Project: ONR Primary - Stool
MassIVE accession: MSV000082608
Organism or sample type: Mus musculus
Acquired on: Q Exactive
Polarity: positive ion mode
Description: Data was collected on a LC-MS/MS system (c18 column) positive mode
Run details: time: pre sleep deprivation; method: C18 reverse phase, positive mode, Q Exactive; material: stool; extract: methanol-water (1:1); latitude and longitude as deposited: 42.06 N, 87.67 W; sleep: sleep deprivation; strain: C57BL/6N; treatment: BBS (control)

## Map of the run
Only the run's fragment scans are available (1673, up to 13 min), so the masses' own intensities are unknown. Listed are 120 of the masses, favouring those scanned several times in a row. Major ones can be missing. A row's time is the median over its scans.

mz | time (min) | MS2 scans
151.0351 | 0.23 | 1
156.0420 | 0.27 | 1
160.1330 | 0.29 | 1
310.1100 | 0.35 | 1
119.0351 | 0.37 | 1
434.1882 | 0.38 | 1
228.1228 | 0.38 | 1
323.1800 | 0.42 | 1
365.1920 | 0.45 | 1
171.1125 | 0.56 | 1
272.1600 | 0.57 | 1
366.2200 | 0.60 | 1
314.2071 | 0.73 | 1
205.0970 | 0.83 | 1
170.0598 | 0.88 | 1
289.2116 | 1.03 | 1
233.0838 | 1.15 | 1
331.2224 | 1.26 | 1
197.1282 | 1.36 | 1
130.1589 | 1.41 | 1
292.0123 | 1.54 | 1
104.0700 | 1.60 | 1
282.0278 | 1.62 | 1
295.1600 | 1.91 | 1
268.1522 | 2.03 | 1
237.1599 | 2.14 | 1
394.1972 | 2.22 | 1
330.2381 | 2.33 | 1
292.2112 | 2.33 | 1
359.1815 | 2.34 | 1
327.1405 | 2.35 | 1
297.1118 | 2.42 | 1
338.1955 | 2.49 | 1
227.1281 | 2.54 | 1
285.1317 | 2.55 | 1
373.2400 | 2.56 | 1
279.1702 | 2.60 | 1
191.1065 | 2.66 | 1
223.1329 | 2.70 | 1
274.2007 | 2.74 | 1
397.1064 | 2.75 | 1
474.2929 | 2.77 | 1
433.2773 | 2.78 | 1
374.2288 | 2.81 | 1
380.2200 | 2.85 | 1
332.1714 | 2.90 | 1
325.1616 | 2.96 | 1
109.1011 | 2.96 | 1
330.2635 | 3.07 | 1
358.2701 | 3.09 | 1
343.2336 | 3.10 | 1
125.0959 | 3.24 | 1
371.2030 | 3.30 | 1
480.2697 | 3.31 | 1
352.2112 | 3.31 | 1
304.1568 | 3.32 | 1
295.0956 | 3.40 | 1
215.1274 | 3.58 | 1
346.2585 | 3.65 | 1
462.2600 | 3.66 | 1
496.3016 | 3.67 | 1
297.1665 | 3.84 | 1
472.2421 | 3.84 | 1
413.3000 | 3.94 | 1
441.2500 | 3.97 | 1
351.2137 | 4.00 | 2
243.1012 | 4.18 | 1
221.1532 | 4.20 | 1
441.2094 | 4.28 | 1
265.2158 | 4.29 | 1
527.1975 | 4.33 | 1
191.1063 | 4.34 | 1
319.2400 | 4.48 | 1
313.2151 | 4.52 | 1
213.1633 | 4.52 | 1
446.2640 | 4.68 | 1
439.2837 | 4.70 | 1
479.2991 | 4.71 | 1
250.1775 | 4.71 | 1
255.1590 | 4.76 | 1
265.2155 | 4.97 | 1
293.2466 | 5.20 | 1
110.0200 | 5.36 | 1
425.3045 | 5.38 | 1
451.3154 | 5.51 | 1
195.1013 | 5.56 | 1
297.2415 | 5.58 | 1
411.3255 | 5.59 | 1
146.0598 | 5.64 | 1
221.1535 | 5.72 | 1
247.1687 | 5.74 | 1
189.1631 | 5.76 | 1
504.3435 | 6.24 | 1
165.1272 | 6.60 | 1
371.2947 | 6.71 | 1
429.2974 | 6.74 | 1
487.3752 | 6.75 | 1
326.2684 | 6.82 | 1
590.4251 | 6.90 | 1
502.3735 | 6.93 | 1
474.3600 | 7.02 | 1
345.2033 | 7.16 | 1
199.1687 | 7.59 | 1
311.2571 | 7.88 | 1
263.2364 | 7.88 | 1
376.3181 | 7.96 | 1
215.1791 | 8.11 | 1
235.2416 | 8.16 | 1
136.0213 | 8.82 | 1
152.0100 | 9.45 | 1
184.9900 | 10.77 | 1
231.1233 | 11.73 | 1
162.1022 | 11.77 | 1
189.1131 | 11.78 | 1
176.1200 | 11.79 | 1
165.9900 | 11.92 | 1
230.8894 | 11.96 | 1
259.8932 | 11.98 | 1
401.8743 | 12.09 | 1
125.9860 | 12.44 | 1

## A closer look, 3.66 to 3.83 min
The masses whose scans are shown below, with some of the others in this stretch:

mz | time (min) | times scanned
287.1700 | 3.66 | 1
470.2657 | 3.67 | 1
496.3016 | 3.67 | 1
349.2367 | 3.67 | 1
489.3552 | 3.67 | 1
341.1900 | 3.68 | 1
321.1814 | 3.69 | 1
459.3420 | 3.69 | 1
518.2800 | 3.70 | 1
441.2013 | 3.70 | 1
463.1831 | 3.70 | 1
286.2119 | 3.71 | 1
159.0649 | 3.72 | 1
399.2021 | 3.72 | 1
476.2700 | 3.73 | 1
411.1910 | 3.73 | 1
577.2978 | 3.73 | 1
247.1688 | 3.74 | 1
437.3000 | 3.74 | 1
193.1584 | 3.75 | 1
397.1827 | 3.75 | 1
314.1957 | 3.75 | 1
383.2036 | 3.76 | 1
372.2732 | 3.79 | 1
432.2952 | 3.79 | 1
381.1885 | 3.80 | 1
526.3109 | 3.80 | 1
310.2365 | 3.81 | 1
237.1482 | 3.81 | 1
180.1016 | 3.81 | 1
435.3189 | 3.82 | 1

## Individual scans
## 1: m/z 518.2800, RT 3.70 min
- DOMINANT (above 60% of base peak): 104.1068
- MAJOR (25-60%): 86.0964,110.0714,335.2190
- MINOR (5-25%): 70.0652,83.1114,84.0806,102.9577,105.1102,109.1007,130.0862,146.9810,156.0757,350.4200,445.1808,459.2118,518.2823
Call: By mass alone: 110.0714 C5H8N3+, 104.1068 C5H14NO+, 86.0964 C5H12N+, 84.0806 C5H10N+, 70.0652 C4H8N+. Commonly read as 110.0714 (histidine immonium), 104.1068 (choline), 86.0964 (leucine or isoleucine immonium), though other structures fit. No formula scored well. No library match.

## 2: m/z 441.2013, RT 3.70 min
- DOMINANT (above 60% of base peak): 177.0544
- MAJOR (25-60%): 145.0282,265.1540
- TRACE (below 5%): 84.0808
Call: Losses: C10H8O3 (a feruloyl unit) to 265.1540. Characteristic ions: 177.0544 feruloyl acylium. [M+H]+ of C24H28N2O6. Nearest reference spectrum Diferuloyl putrescine, c1(O)ccc(C=CC(=O)NCCCCNC(=O)C=Cc2ccc(O)c(OC)c2)cc1OC; the fit is partial, so an isomer is as likely. Compound class: Phenols.

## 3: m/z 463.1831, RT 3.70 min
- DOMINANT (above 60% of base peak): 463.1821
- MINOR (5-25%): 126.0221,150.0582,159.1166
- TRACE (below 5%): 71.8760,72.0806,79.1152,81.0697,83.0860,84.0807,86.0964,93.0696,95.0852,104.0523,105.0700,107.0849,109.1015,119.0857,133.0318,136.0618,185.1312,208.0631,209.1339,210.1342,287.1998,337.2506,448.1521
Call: Elutes with scan 2, and together they fit one molecule, C24H28N2O6, as [M+H]+ there and [M+Na]+ here. That would make the ion C24H28N2NaO6+.

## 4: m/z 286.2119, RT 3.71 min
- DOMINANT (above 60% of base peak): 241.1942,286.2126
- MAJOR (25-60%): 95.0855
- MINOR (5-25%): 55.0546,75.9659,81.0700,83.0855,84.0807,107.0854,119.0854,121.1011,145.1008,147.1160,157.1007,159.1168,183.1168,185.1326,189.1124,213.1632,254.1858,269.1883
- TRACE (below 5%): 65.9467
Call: Losses from the precursor: CH4O to 254.1858. By mass alone: 121.1011 C9H13+, 107.0854 C8H11+, 95.0855 C7H11+, 84.0807 C5H10N+, 81.0700 C6H9+. Commonly read as 84.0807 (lysine or pipecolate immonium), though other structures fit. No formula scored well. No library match.

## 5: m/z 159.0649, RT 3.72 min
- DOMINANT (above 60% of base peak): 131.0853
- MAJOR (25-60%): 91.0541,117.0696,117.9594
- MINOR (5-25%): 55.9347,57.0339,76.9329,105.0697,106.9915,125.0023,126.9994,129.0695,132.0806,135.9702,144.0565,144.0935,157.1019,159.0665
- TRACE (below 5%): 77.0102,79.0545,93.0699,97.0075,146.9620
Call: Best ion formula, uncertain: C7H11O4+. A better scan would help confirm this.

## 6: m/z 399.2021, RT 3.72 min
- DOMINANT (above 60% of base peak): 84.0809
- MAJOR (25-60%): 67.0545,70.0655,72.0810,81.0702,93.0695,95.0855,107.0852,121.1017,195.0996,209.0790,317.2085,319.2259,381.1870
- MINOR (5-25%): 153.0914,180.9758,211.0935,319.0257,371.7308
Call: Peaks explained: 84.0809 C5H10N+, 81.0702 C6H9+, 72.0810 C4H10N+. Best ion formula, uncertain: C21H27N4O4+. (p = 0.54).
Possible structures for C21H26N4O4 [M+H]+ (probability): CCN1CCN(c2oc(C=Cc3cc(OC)c(OC)c(OC)c3)nc2C#N)CC1: 0.13 | not listed: 0.87

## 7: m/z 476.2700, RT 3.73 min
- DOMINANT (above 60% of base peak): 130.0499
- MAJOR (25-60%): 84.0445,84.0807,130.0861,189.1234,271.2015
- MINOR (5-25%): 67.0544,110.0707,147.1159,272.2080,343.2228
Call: By mass alone: 130.0861 C6H12NO2+, 130.0499 C5H8NO3+, 110.0707 C5H8N3+, 84.0807 C5H10N+, 84.0445 C4H6NO+. Commonly read as 84.0807 (lysine or pipecolate immonium), 84.0445 (glutamate or glutamine fragment), though other structures fit. No formula scored well. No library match.

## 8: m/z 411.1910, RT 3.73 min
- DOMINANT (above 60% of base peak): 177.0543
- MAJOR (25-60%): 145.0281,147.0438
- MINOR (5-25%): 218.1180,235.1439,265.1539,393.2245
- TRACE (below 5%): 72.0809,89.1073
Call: Assigned ions: 235.1439 C13H19N2O2+, 177.0543 C10H9O3+, 147.0438 C9H7O2+, 145.0281 C9H5O2+. [M+H]+ of C23H26N2O5, probably COc1cc(C=CC(=O)NCCCCNC(=O)C=Cc2ccc(O)cc2)ccc1O. (p = 0.71). Likely class: Cinnamic acids and derivatives.
Possible structures for C23H26N2O5 [M+H]+ (probability): COc1cc(C=CC(=O)NCCCCNC(=O)C=Cc2ccc(O)cc2)ccc1O: 0.71 | Coumaroyl feruloylputrescine, COc1cc(C=CC(=O)N(CCCCN)C(=O)C=Cc2ccc(O)cc2)ccc1O: 0.04 | not listed: 0.25

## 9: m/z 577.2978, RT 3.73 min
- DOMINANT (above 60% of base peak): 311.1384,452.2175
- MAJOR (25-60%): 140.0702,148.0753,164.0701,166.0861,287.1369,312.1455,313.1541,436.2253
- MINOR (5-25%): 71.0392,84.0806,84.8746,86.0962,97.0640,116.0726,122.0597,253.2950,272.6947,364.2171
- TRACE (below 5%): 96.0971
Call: Best ion formula, uncertain: C32H41N4O6+. (p = 0.58)

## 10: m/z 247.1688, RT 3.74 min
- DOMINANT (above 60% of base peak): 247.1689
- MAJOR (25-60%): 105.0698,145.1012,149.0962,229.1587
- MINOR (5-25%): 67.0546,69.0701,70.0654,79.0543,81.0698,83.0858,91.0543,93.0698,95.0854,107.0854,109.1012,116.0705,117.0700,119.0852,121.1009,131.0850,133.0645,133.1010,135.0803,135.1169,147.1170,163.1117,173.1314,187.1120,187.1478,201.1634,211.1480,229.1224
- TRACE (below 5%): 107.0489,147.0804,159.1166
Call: Losses from the precursor: H2O to 229.1587, 2 H2O to 211.1480, CH2O2 to 201.1634, C2H4O2 to 187.1478. By mass alone: 149.0962 C10H13O+, 145.1012 C11H13+, 119.0852 C9H11+, 105.0698 C8H9+, 91.0543 C7H7+. Commonly read as 91.0543 (benzyl or tropylium), though other structures fit. No formula scored well. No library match.

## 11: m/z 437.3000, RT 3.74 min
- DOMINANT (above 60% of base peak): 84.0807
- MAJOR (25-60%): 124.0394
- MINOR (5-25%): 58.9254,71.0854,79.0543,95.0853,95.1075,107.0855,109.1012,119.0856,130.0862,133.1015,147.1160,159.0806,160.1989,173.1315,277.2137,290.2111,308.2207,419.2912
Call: By mass alone: 133.1015 C10H13+, 130.0862 C6H12NO2+, 124.0394 C6H6NO2+, 119.0856 C9H11+, 84.0807 C5H10N+. Commonly read as 84.0807 (lysine or pipecolate immonium), though other structures fit. No formula scored well. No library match.

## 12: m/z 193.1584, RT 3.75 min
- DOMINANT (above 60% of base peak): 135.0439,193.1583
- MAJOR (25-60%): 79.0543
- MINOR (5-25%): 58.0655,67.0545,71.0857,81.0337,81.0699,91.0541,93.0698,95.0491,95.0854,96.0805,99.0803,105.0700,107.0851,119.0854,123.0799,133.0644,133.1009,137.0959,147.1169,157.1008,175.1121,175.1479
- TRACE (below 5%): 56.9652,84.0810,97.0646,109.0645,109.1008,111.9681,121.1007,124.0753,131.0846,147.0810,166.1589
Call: Losses from the precursor: H2O to 175.1479, C2H6O to 147.1169, C4H8 to 137.0959. Fragments: 133.1009 C10H13+, 79.0543 C6H7+. Ion formula C13H21O+; adduct and structure open. (p = 0.99)

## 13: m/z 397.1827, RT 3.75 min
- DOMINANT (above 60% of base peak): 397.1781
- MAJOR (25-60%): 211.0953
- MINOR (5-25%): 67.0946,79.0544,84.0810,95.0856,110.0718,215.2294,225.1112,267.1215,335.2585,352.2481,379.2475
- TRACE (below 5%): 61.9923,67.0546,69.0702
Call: By mass alone: 95.0856 C7H11+, 84.0810 C5H10N+, 79.0544 C6H7+, 69.0702 C5H9+, 67.0546 C5H7+. Commonly read as 84.0810 (lysine or pipecolate immonium), though other structures fit. No formula scored well. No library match.

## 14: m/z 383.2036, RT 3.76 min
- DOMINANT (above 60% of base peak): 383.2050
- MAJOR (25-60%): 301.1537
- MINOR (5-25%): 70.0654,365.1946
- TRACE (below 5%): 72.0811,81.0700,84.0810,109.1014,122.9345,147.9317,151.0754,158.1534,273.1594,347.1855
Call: By mass alone: 151.0754 C9H11O2+, 109.1014 C8H13+, 84.0810 C5H10N+, 81.0700 C6H9+, 70.0654 C4H8N+. No formula scored well. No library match.

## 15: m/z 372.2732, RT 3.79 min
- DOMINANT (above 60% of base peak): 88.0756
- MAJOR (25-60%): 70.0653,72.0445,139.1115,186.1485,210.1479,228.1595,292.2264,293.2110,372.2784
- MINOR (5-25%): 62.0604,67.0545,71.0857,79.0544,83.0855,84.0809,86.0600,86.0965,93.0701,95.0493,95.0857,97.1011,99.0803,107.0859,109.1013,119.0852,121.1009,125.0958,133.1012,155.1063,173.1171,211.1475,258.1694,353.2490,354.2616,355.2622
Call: Best ion formula, uncertain: C20H38NO5+. This ion alone may not settle the call. (p = 0.67)

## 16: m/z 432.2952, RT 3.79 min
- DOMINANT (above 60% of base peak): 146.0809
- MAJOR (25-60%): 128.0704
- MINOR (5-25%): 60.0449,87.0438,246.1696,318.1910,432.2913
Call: Best ion formula, uncertain: C22H42NO7+. A better scan would help confirm this. (p = 0.70)

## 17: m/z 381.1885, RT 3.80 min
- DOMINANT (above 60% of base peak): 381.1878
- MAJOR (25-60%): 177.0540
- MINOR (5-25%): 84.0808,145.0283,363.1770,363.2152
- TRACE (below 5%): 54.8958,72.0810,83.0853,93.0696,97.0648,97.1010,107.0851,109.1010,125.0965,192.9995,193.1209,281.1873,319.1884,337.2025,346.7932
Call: By mass alone: 125.0965 C8H13O+, 109.1010 C8H13+, 107.0851 C8H11+, 93.0696 C7H9+, 84.0808 C5H10N+. Commonly read as 84.0808 (lysine or pipecolate immonium), though other structures fit. No formula scored well. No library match.

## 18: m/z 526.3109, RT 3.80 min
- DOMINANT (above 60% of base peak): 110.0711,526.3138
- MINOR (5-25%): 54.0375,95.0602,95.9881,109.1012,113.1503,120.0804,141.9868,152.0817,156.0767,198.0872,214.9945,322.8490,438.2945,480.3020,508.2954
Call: Likely formula C26H43N3O8 ([M+H]+, ion C26H44N3O8+). (p = 0.89)

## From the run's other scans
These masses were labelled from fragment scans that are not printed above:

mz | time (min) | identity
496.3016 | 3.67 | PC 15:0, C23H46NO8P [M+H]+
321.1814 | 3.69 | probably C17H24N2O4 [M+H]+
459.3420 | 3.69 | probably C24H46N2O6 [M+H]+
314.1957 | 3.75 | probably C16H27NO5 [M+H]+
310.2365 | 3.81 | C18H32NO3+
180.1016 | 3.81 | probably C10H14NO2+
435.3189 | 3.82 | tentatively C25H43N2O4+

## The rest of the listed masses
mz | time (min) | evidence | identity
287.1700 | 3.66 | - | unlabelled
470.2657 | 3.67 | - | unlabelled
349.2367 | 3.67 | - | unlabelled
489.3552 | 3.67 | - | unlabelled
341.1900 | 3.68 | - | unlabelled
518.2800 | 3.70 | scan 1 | unlabelled
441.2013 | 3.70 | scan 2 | tentatively Diferuloyl putrescine or an isomer, C24H28N2O6 [M+H]+
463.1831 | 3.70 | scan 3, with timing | probably [M+Na]+ of the molecule that gives 441.2013 (tentatively Diferuloyl putrescine or an isomer)
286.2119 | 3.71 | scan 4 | unlabelled
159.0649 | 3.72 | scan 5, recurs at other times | tentatively C7H11O4+ (perhaps background, or a peak's tail)
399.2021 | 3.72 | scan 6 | tentatively C21H27N4O4+
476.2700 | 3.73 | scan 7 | unlabelled
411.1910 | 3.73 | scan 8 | likely COc1cc(C=CC(=O)NCCCCNC(=O)C=Cc2ccc(O)cc2)ccc1O, C23H26N2O5 [M+H]+
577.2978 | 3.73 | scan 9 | tentatively C32H41N4O6+
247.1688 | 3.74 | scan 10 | unlabelled
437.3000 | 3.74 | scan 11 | unlabelled
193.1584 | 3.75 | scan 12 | C13H21O+
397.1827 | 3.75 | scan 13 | unlabelled
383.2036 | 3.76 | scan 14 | unlabelled
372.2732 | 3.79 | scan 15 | tentatively C20H38NO5+
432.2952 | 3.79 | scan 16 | tentatively C22H42NO7+
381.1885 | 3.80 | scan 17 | unlabelled
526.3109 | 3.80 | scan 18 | probably C26H43N3O8 [M+H]+
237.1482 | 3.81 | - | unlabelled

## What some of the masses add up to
- At 3.70 min, 2 masses probably come from one molecule, tentatively Diferuloyl putrescine or an isomer (C24H28N2O6): 441.2013 [M+H]+ and 463.1831 [M+Na]+.